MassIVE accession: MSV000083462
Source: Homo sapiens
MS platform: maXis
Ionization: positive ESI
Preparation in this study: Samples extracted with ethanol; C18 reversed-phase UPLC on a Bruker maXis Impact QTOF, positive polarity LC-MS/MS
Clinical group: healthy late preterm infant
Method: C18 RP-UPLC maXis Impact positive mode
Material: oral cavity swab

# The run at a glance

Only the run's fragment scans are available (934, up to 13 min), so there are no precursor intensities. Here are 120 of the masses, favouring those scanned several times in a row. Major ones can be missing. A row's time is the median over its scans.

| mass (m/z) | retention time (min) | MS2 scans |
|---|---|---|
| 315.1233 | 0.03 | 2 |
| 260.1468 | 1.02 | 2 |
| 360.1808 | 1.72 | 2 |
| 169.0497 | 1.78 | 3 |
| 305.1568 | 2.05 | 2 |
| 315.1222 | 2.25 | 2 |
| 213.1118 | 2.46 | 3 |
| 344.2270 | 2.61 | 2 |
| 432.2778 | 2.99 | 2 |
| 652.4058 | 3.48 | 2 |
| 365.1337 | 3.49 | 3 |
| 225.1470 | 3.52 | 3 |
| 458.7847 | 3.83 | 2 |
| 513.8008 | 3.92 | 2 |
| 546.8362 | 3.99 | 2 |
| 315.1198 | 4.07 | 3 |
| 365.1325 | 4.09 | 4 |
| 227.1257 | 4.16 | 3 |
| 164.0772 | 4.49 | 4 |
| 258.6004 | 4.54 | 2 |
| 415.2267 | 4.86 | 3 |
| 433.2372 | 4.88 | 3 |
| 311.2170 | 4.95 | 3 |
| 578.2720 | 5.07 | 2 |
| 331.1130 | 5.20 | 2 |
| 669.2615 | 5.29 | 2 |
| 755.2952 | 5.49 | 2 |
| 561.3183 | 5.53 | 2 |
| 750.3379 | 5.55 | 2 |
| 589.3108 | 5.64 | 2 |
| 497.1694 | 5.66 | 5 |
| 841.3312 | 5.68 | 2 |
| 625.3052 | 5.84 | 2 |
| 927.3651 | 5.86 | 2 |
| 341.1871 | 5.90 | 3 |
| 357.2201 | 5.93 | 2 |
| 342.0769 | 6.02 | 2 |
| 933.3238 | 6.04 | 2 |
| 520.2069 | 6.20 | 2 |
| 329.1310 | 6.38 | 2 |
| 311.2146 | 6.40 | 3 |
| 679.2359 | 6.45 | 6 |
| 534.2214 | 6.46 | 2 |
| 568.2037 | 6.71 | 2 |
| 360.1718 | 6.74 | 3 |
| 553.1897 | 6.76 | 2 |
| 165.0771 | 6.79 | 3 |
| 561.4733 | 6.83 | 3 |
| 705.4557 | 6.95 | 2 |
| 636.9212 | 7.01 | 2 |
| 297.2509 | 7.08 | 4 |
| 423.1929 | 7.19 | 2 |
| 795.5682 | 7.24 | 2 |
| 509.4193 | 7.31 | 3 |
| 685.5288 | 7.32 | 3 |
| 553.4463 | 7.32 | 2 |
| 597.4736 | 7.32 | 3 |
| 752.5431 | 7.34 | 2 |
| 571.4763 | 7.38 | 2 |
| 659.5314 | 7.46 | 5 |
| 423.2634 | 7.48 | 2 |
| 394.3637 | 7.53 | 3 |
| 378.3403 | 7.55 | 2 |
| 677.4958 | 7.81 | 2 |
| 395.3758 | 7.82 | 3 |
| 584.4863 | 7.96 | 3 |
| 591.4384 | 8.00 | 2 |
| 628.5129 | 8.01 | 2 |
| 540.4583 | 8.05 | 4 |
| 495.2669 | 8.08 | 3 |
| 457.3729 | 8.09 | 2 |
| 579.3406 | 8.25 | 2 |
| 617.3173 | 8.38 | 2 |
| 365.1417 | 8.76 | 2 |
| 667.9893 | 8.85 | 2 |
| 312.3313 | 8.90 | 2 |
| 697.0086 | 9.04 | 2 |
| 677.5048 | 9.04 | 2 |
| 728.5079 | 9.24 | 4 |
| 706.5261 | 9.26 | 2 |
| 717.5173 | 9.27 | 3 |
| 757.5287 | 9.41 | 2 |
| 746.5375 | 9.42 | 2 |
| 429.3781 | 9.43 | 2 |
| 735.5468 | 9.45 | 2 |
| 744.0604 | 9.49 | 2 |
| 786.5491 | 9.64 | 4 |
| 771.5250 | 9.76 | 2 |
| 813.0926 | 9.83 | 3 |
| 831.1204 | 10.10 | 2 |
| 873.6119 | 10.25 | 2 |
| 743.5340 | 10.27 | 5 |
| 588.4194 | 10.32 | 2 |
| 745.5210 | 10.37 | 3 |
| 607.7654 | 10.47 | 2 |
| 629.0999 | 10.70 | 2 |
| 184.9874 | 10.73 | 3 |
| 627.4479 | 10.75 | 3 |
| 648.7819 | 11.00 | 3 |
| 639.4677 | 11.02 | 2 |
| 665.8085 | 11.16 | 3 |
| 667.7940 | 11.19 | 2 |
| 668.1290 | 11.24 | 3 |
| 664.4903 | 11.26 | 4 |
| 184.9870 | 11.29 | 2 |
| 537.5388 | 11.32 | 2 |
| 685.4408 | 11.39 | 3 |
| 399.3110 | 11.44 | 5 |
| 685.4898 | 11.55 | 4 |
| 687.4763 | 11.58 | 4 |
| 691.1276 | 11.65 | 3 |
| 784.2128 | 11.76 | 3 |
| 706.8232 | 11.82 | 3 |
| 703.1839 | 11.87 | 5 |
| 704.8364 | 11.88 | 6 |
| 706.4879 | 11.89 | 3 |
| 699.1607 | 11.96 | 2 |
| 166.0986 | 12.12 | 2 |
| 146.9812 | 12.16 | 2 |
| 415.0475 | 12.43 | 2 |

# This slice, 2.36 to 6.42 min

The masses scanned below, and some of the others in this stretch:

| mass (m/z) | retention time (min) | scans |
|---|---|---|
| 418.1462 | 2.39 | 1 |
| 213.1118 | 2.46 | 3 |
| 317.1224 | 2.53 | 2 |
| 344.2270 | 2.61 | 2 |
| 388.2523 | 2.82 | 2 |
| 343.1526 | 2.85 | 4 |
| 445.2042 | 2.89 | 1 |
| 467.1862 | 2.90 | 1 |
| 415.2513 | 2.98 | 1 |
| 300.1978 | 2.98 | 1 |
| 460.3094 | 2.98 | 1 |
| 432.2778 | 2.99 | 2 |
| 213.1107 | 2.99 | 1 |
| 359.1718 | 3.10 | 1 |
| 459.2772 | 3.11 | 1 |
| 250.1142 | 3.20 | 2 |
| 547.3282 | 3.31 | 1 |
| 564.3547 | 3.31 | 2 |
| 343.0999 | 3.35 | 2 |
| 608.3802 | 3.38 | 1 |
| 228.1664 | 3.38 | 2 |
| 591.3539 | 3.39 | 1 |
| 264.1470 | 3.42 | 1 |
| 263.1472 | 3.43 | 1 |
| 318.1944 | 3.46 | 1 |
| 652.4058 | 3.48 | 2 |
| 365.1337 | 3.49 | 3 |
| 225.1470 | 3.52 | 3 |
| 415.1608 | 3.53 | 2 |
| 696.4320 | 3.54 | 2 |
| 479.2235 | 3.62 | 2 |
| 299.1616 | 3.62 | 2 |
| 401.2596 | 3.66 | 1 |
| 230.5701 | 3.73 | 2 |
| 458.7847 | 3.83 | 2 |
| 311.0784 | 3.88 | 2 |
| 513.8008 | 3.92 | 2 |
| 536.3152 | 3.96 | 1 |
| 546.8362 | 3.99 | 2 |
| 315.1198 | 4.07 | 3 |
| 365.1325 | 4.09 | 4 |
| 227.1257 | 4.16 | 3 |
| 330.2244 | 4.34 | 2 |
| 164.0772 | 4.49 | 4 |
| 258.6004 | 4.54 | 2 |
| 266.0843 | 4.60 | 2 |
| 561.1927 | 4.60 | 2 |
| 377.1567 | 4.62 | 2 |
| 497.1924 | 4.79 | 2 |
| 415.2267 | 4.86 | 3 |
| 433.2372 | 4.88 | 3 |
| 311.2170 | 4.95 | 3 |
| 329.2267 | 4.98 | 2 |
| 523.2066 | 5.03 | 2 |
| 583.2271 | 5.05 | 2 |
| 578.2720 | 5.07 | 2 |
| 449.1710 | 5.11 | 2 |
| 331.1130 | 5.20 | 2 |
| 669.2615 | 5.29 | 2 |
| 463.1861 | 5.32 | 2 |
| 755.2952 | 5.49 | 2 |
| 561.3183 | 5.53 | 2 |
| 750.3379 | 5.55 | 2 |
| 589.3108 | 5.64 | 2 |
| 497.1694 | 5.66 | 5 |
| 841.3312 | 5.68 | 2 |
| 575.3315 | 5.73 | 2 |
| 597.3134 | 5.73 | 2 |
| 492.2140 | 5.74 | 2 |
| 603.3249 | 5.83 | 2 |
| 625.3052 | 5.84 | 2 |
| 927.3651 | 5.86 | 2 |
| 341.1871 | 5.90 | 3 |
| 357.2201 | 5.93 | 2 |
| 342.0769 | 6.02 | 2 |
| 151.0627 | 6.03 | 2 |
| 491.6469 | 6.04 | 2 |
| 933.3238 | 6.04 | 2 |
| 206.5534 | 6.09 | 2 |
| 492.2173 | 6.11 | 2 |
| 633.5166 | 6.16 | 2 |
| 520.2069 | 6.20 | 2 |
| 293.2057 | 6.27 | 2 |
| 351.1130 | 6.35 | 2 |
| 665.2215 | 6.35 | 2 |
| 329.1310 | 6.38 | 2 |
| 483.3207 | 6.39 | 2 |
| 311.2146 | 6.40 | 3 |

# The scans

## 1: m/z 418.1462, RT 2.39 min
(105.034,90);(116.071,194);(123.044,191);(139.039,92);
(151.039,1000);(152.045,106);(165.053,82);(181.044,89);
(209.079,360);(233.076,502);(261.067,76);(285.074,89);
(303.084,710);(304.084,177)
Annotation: Ion C21H24NO8+, likely [M+H]+ of C21H23NO8; structure open. Class: Flavonoids. This scan alone may not settle the call.
Peak assignments: 105.034 C7H5O+; 116.071 C5H10NO2+; 123.044 C7H7O2+; 139.039 C7H7O3+; 151.039 C8H7O3+; 165.053 C9H9O3+; 209.079 C11H13O4+; 285.074 C16H13O5+; 303.084 C16H15O6+; 304.084 C15H14NO6+
Chance of each structure for C21H23NO8 [M+H]+: 14% O=C(O)C1CCCN1Cc1c(O)cc(O)c2c1OC(c1ccc(O)c(O)c1)C(O)C2 (in silico); 86% other

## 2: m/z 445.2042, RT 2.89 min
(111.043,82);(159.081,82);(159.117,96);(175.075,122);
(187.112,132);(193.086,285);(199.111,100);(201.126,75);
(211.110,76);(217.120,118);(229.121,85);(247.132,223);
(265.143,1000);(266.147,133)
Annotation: C21H32O10, [M+H]+, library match (level 2). SMILES C1(O)C(CO)OC(OC2CC3(C)COC(C)(C2)C3(O)C=CC(C)=CC(=O)O)C(O)C1O No standard was run, so an isomer is possible. Class: Lipids and lipid-like molecules / Prenol lipids.
Peak assignments: 111.043 C6H7O2+; 159.081 C11H11O+; 159.117 C12H15+; 175.075 C11H11O2+; 187.112 C13H15O+; 193.086 C11H13O3+; 199.111 C14H15O+; 201.126 C14H17O+; 211.110 C15H15O+; 217.120 C14H17O2+; 229.121 C15H17O2+; 247.132 C15H19O3+; 265.143 C15H21O4+

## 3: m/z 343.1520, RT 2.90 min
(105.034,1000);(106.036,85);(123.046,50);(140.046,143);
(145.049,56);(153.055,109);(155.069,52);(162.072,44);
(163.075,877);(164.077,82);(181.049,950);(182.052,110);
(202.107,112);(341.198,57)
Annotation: [M+H]+ of C20H22O5; a weak lead is Di(propylene glycol) dibenzoate, CC(COCC(C)OC(=O)c1ccccc1)OC(=O)c1ccccc1 or something close to it. This scan alone may not settle the call.
Peak assignments: 105.034 C7H5O+; 123.046 C7H7O2+; 145.049 C6H9O4+; 153.055 C8H9O3+; 155.069 C8H11O3+; 163.075 C10H11O2+; 181.049 C9H9O4+
Chance of each structure for C20H22O5 [M+H]+: 28% Di(propylene glycol) dibenzoate, CC(COCC(C)OC(=O)c1ccccc1)OC(=O)c1ccccc1; 17% 2-(2-benzoyloxypropoxy)propyl benzoate, CC(COC(=O)c1ccccc1)OCC(C)OC(=O)c1ccccc1; 9% 3-(3-benzoyloxypropoxy)propyl benzoate, O=C(OCCCOCCCOC(=O)c1ccccc1)c1ccccc1; 46% other

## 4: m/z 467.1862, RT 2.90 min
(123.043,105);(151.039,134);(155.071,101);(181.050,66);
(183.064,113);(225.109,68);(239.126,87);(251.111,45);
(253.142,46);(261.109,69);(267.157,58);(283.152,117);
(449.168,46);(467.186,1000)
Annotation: Comes out with scan 2, and together they fit one molecule, C21H32O10, as [M+H]+ there and [M+Na]+ here. Going by this scan only: [M+Na]+ of C21H32O10; a weak lead is dihydrophaseic acid 4-O-glucoside, CC(C=CC1(O)C2(C)COC1(C)CC(OC1OC(CO)C(O)C(O)C1O)C2)=CC(=O)O or something close to it. Another ion of the same compound would help confirm this.
Peak assignments: 151.039 C8H7O3+; 155.071 C8H11O3+; 181.050 C9H9O4+; 251.111 C10H19O7+; 467.186 precursor

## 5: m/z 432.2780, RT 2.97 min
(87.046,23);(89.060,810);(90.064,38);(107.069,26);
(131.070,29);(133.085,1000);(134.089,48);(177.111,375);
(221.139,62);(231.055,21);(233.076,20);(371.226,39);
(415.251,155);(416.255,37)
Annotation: Likely Nonaethylene glycol, OCCOCCOCCOCCOCCOCCOCCOCCOCCO (C18H38O10, [M+NH4]+). Class: Organooxygen compounds.
Peak assignments: 89.060 C4H9O2+ from *CCOCCO; 133.085 C6H13O3+ from *CCOCCOCCO; 177.111 C8H17O4+ from *CCOCCOCCOCCO; 221.139 C10H21O5+ from *CCOCCOCCOCCOCCO; 415.251 C18H39O10+
Chance of each structure for C18H38O10 [M+NH4]+: 79% Nonaethylene glycol, OCCOCCOCCOCCOCCOCCOCCOCCOCCO; 21% other

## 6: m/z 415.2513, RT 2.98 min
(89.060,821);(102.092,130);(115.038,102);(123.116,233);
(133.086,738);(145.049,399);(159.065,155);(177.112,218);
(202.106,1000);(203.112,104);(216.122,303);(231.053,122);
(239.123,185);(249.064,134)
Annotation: Comes out with scan 5, and the two masses fit one molecule, C18H38O10, as [M+NH4]+ there and [M+H]+ here. So this ion is probably C18H39O10+.
Peak assignments: 89.060 C4H9O2+; 115.038 C5H7O3+; 123.116 C9H15+; 133.086 C6H13O3+; 145.049 C6H9O4+; 159.065 C7H11O4+; 177.112 C8H17O4+

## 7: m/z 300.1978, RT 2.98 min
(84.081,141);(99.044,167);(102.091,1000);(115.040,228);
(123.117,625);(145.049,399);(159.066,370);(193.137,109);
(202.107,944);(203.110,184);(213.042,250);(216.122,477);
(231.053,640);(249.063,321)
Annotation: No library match. Formula: undetermined. Small ions: 84.081 C5H10N+.

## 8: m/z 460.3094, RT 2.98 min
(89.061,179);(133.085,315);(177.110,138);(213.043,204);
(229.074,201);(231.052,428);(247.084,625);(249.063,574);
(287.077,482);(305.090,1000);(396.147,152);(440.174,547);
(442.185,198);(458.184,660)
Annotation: Best ion formula, uncertain: C20H46NO10+. This scan alone may not settle the call. Much of the strong signal is not assigned to this ion.

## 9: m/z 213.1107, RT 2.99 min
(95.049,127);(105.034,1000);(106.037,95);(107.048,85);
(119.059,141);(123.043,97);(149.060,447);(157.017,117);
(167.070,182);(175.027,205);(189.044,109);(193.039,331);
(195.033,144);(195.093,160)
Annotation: Ion C11H17O4+, likely [M+H]+ of C11H16O4; structure open. This scan alone may not settle the call.
Peak assignments: 95.049 C6H7O+; 105.034 C7H5O+; 107.048 C7H7O+; 123.043 C7H7O2+; 149.060 C9H9O2+; 167.070 C9H11O3+
Chance of each structure for C11H16O4 [M+H]+: 10% 4-(3-hydroxypropyl)-2,6-dimethoxyphenol, COc1cc(CCCO)cc(OC)c1O; 3% 2-[2-hydroxyethoxy(phenyl)methoxy]ethanol, OCCOC(OCCO)c1ccccc1; 87% other

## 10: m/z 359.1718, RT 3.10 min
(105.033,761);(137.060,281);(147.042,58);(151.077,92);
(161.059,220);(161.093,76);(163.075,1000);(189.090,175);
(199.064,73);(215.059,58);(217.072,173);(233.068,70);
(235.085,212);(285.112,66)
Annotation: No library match. Formula candidates: C18H23N4O4+ 0.31.

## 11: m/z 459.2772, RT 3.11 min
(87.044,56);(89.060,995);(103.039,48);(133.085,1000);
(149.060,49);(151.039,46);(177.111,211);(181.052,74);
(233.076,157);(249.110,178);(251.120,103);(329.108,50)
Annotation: Likely decaethylene glycol, OCCOCCOCCOCCOCCOCCOCCOCCOCCOCCO (C20H42O11, [M+H]+). Class: Organooxygen compounds.
Peak assignments: 87.044 C4H7O2+; 89.060 C4H9O2+ from *CCOCCO; 103.039 C4H7O3+; 133.085 C6H13O3+ from *CCOCCOCCO; 149.060 C9H9O2+; 151.039 C8H7O3+; 177.111 C8H17O4+ from *CCOCCOCCOCCO; 249.110 C14H17O4+
Chance of each structure for C20H42O11 [M+H]+: 88% decaethylene glycol, OCCOCCOCCOCCOCCOCCOCCOCCOCCOCCO; 12% other

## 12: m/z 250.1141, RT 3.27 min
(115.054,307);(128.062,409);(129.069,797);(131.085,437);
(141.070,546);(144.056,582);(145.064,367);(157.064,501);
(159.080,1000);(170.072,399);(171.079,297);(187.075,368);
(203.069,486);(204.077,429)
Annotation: Best ion formula, uncertain: C14H17O4+. The selected precursor is its M+1 isotope peak.

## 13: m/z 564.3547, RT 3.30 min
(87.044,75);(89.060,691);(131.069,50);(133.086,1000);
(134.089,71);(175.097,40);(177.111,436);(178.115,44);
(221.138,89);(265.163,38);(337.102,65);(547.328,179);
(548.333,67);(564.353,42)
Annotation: dodecaethylene glycol, C24H50O13, [M+NH4]+, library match (level 2). SMILES O(CCOCCOCCOCCOCCO)CCOCCOCCOCCOCCOCCOCCO. Compound class: Organic oxygen compounds / Organooxygen compounds.
Peak assignments: 87.044 C4H7O2+; 89.060 C4H9O2+ from *CCOCCO; 131.069 C6H11O3+; 133.086 C6H13O3+ from *CCOCCOCCO; 175.097 C8H15O4+; 177.111 C8H17O4+ from *CCOCCOCCOCCO; 221.138 C10H21O5+ from *CCOCCOCCOCCOCCO; 265.163 C12H25O6+ from *CCOCCOCCOCCOCCOCCO; 547.328 C24H51O13+; 564.353 precursor

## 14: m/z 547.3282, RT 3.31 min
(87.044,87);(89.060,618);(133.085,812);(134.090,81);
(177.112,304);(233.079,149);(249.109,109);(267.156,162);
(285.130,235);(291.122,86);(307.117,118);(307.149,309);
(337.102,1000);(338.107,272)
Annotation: Appears at about the same time as scan 13, and together they fit one molecule, C24H50O13, as [M+NH4]+ there and [M+H]+ here. So this ion is probably C24H51O13+.
Peak assignments: 87.044 C4H7O2+; 89.060 C4H9O2+; 133.085 C6H13O3+; 177.112 C8H17O4+; 233.079 C13H13O4+; 249.109 C14H17O4+; 267.156 C15H23O4+; 291.122 C16H19O5+

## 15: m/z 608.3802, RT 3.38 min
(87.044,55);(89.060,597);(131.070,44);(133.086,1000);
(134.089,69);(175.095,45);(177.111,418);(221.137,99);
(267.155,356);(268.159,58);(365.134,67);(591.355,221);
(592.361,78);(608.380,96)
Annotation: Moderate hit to HO-PEG13-OH, O(CCOCCOCCO)CCOCCOCCOCCOCCOCCOCCOCCOCCOCCO; C26H54O14 as [M+NH4]+. The formula is firmer than the structure.
Peak assignments: 87.044 C4H7O2+; 89.060 C4H9O2+; 133.086 C6H13O3+; 177.111 C8H17O4+; 221.137 C10H21O5+; 591.355 C26H55O14+; 608.380 precursor

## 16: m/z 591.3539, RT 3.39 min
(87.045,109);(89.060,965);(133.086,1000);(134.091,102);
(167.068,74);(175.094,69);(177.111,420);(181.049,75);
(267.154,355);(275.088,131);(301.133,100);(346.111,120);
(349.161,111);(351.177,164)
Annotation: Comes out with scan 15, and the two masses fit one molecule, C26H54O14, as [M+NH4]+ there and [M+H]+ here. Likely HO-PEG13-OH, OCCOCCOCCOCCOCCOCCOCCOCCOCCOCCOCCOCCOCCO (C26H54O14, [M+H]+). Class: Organooxygen compounds.
Peak assignments: 87.045 C4H7O2+; 89.060 C4H9O2+ from *CCOCCO; 133.086 C6H13O3+ from *CCOCCOCCO; 167.068 C9H11O3+; 175.094 C8H15O4+; 177.111 C8H17O4+ from *CCOCCOCCOCCO; 181.049 C9H9O4+
Chance of each structure for C26H54O14 [M+H]+: 76% HO-PEG13-OH, OCCOCCOCCOCCOCCOCCOCCOCCOCCOCCOCCOCCOCCO; 24% other

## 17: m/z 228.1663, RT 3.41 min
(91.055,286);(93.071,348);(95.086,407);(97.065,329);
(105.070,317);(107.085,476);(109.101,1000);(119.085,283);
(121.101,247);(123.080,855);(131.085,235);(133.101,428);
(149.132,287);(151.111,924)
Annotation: Ion C13H23O3+, likely [M+H]+ of C13H22O3; structure open. The selected precursor is its M+1 isotope peak.

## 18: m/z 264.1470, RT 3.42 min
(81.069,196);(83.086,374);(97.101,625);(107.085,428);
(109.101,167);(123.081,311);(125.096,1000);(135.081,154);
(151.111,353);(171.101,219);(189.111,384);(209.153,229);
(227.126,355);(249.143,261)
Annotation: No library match. Formula: undetermined. Small ions: 97.101 C7H13+, 83.086 C6H11+.

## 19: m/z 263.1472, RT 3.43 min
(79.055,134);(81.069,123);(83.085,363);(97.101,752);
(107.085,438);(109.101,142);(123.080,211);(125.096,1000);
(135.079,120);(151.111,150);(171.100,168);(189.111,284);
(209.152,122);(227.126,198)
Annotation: Likely the lipid MG 9:1;O2 (C12H22O6, [M+H]+).
Peak assignments: 79.055 C6H7+; 81.069 C6H9+; 83.085 C6H11+; 97.101 C7H13+; 107.085 C8H11+; 109.101 C8H13+; 123.080 C8H11O+; 125.096 C8H13O+; 135.079 C9H11O+; 151.111 C10H15O+; 171.100 C9H15O3+; 189.111 C9H17O4+; 227.126 C12H19O4+

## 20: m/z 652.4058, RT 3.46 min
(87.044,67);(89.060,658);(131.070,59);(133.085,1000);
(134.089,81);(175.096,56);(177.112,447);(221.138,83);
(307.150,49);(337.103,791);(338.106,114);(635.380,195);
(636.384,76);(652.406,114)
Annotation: [M+NH4]+ of C28H58O15; best candidate, uncertain: HO-PEG14-OH, OCCOCCOCCOCCOCCOCCOCCOCCOCCOCCOCCOCCOCCOCCO. This scan alone may not settle the call.
Peak assignments: 87.044 C4H7O2+; 89.060 C4H9O2+; 131.070 C6H11O3+; 133.085 C6H13O3+; 175.096 C8H15O4+; 177.112 C8H17O4+; 221.138 C10H21O5+; 635.380 C28H59O15+; 652.406 precursor
Chance of each structure for C28H58O15 [M+NH4]+: 53% HO-PEG14-OH, OCCOCCOCCOCCOCCOCCOCCOCCOCCOCCOCCOCCOCCOCCO; 47% other

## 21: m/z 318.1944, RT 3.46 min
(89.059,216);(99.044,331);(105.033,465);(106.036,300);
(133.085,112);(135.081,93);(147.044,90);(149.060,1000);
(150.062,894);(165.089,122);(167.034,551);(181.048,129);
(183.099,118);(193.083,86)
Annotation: Best ion formula, uncertain: C15H28NO6+. The call may need more than this one scan.
Peak assignments: 89.059 C4H9O2+; 99.044 C5H7O2+; 105.033 C7H5O+; 133.085 C6H13O3+; 135.081 C9H11O+; 147.044 C9H7O2+; 149.060 C9H9O2+; 165.089 C10H13O2+; 167.034 C8H7O4+

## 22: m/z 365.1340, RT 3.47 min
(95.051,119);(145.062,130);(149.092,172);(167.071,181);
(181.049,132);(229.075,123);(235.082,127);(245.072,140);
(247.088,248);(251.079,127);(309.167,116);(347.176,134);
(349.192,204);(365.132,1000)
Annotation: Best ion formula, uncertain: C20H22NaO5+. This scan alone may not settle the call.

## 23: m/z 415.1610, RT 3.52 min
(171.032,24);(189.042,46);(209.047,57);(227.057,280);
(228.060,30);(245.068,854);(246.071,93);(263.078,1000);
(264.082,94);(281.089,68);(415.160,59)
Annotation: Best ion formula, uncertain: C19H27O10+. May be an in-source fragment.
Peak assignments: 227.057 C10H11O6+; 245.068 C10H13O7+; 263.078 C10H15O8+; 281.089 C10H17O9+; 415.160 precursor

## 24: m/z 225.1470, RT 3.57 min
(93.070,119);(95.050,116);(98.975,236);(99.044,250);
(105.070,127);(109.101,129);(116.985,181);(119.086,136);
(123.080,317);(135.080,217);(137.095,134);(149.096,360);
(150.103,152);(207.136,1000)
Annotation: Ion C13H21O3+, likely [M+H]+ of C13H20O3; structure open.
Peak assignments: 93.070 C7H9+; 95.050 C6H7O+; 99.044 C5H7O2+; 105.070 C8H9+; 109.101 C8H13+; 119.086 C9H11+; 123.080 C8H11O+; 135.080 C9H11O+; 137.095 C9H13O+; 149.096 C10H13O+; 207.136 C13H19O2+

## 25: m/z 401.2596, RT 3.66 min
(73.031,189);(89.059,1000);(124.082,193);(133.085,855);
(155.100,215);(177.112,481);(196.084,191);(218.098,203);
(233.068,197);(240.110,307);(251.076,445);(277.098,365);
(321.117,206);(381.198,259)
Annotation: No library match. Formula: undetermined. Small ions: 89.059 C4H9O2+.

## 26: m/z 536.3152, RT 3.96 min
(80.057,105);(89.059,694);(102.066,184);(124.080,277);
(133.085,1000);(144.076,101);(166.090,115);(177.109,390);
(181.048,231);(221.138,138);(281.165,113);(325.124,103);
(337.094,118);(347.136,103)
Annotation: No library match. Formula: undetermined. Small ions: 89.059 C4H9O2+.

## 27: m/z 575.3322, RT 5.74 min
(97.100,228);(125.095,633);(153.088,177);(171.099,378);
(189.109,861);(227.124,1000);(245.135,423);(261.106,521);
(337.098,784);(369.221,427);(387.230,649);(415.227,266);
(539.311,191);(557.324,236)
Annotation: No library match. Formula: undetermined. Mass differences fit H2O to 557.324, 2 H2O to 539.311. Small ions: 97.100 C7H13+.

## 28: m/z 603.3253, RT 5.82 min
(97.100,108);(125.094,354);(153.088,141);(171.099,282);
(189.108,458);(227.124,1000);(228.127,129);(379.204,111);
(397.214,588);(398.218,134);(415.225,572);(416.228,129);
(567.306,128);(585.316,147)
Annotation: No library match. Formula: undetermined. Mass differences fit H2O to 585.316, 2 H2O to 567.306. Small ions: 97.100 C7H13+.

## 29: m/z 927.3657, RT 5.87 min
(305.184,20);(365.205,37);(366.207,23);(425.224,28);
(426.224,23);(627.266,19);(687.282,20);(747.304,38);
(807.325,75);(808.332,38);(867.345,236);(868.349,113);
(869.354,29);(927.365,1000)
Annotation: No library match. Formula: undetermined. Mass differences fit C2H4O2 to 867.345, C6H12O6 to 747.304.

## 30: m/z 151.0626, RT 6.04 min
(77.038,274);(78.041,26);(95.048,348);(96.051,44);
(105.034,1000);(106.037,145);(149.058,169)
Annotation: Ion formula C6H7N4O+; adduct and structure open. This scan alone may not settle the call. Much of the strong signal is not assigned to this ion.

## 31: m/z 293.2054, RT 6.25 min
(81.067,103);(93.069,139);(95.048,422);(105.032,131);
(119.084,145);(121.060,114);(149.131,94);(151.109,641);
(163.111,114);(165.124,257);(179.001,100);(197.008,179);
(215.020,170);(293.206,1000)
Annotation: Best ion formula, uncertain: C16H30NaO3+. This scan alone may not settle the call.
Peak assignments: 93.069 C7H9+; 151.109 C8H16NaO+; 163.111 C9H16NaO+; 165.124 C9H18NaO+; 293.206 precursor

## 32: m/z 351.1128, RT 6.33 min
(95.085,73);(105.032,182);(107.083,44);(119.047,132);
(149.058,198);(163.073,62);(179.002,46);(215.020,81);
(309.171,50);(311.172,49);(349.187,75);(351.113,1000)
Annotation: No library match. Formula candidates: C15H19N4O4S+ 0.19.

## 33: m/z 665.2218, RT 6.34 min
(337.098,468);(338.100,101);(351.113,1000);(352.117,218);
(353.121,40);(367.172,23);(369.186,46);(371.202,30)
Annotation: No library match. Formula candidates: C35H37O13+ 0.19.

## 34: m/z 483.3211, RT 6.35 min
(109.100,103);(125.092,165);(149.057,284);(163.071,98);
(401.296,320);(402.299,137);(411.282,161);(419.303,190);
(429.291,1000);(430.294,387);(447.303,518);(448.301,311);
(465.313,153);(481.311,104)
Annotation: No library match. Formula candidates: C29H43N2O4+ 0.68; C22H48N2O7P+ 0.25. The first would be C29H42N2O4 as [M+H]+. Under C29H43N2O4+: assigned product ions: 465.313 C29H41N2O3+, 447.303 C29H39N2O2+, 429.291 C29H37N2O+, 419.303 C28H39N2O+, 411.282 C29H35N2+, 401.296 C28H37N2+, 163.071 C5H11N2O4+, 149.057 C4H9N2O4+, 109.100 C8H13+. Mass differences fit H2O to 465.313, 2 H2O to 447.303, 3 H2O to 429.291, CH2O2 + H2O to 419.303.

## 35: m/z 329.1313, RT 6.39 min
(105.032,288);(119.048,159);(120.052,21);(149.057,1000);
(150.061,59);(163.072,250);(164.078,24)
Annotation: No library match. Formula candidates: C12H22N2NaO7+ 0.11.

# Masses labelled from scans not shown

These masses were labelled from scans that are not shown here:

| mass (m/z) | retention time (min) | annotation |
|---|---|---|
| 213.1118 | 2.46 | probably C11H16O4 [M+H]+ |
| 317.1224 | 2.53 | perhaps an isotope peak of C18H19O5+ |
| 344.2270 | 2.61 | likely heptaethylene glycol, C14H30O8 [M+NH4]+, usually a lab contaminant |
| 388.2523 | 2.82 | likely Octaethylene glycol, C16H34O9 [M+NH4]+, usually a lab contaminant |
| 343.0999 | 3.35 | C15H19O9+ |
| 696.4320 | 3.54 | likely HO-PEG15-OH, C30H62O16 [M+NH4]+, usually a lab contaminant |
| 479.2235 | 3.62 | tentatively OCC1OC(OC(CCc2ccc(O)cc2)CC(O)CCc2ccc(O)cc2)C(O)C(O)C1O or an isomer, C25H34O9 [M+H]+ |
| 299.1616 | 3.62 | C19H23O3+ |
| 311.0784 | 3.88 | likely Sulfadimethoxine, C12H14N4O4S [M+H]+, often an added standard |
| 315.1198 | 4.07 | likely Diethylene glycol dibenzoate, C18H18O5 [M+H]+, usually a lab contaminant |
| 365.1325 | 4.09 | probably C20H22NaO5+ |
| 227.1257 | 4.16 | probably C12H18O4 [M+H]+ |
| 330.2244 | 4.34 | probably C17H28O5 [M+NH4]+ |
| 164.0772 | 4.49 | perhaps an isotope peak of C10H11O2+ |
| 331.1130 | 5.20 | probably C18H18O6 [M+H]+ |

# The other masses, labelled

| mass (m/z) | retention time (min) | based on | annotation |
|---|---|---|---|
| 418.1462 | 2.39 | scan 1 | probably C21H23NO8 [M+H]+ |
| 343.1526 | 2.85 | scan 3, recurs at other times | tentatively Di(propylene glycol) dibenzoate or an isomer, C20H22O5 [M+H]+, usually a lab contaminant (perhaps background, or a peak's tail) |
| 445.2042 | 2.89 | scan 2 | putatively CC(C=CC1(O)C2(C)COC1(C)CC(OC1OC(CO)C(O)C(O)C1O)C2)=CC(=O)O or an isomer, C21H32O10 [M+H]+ |
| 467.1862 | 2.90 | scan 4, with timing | tentatively dihydrophaseic acid 4-O-glucoside or an isomer, C21H32O10 [M+Na]+, though it may just be [M+Na]+ of the molecule that gives 445.2042 (C21H32O10) |
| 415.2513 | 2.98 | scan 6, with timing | probably [M+H]+ of the molecule that gives 432.2778 (likely Nonaethylene glycol), usually a lab contaminant |
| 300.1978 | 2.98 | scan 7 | not assigned |
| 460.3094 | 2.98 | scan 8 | tentatively C20H46NO10+ (the spectrum may be mixed) |
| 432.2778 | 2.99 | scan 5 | likely Nonaethylene glycol, C18H38O10 [M+NH4]+, usually a lab contaminant |
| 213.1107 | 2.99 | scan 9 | probably C11H16O4 [M+H]+ |
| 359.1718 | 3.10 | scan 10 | not assigned |
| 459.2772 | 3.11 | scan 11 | likely decaethylene glycol, C20H42O11 [M+H]+, usually a lab contaminant |
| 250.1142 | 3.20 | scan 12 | perhaps an isotope peak of C14H17O4+ |
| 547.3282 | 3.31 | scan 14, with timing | probably [M+H]+ of the molecule that gives 564.3547 (putatively dodecaethylene glycol), usually a lab contaminant |
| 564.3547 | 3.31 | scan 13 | putatively dodecaethylene glycol, C24H50O13 [M+NH4]+, usually a lab contaminant |
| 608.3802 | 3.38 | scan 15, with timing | probably [M+NH4]+ of the molecule that gives 591.3539 (likely HO-PEG13-OH), usually a lab contaminant |
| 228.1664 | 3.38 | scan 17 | perhaps an isotope peak of C13H23O3+ |
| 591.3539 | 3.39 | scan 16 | likely HO-PEG13-OH, C26H54O14 [M+H]+, usually a lab contaminant |
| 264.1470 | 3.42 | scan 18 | not assigned |
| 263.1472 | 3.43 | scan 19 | likely MG 9:1;O2, C12H22O6 [M+H]+ |
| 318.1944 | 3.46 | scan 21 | tentatively C15H28NO6+ |
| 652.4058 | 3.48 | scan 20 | tentatively HO-PEG14-OH, C28H58O15 [M+NH4]+, usually a lab contaminant |
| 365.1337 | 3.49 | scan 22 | tentatively C20H22NaO5+ |
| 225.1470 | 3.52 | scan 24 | probably C13H20O3 [M+H]+ |
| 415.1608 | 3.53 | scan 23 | tentatively C19H27O10+ |
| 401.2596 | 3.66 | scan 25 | not assigned |
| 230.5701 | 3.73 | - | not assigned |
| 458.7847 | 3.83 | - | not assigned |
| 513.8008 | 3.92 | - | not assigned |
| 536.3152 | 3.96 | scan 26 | not assigned |
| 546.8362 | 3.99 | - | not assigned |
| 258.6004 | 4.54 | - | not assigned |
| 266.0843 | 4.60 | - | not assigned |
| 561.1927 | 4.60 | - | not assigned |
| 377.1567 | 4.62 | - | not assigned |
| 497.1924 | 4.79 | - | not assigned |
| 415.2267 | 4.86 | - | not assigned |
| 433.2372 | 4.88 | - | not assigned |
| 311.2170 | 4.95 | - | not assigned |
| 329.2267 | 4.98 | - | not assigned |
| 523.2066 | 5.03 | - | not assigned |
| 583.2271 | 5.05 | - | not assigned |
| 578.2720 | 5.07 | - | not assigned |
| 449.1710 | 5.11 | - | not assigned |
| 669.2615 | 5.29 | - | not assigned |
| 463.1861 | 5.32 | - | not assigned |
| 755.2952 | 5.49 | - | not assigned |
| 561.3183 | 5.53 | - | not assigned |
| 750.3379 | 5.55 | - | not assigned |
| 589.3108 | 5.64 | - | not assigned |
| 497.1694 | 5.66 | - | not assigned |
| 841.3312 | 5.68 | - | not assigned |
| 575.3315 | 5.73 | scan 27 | not assigned |
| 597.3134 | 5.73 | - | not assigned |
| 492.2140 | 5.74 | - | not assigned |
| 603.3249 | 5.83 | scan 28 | not assigned |
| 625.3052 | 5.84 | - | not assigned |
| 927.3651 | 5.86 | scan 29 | not assigned |
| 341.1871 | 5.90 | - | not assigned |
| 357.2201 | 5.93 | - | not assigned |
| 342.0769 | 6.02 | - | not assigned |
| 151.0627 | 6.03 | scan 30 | probably C6H7N4O+ (the spectrum may be mixed) |
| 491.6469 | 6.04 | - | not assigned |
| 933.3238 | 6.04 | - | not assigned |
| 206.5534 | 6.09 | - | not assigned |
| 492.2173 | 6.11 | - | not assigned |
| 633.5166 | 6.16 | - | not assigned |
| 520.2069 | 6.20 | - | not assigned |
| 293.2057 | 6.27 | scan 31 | tentatively C16H30NaO3+ |
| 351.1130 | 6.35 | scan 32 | not assigned |
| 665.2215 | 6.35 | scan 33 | not assigned |
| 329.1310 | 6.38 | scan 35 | not assigned |
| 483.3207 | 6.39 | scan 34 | not assigned |
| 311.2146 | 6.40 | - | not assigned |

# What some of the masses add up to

- At 2.99 min, 2 masses probably come from one molecule, likely Nonaethylene glycol (C18H38O10), usually a lab contaminant: 432.2778 [M+NH4]+ and 415.2513 [M+H]+.
- At 3.31 min, 2 masses probably come from one molecule, putatively dodecaethylene glycol (C24H50O13), usually a lab contaminant: 564.3547 [M+NH4]+ and 547.3282 [M+H]+.
- At 3.39 min, 2 masses probably come from one molecule, likely HO-PEG13-OH (C26H54O14), usually a lab contaminant: 591.3539 [M+H]+ and 608.3802 [M+NH4]+.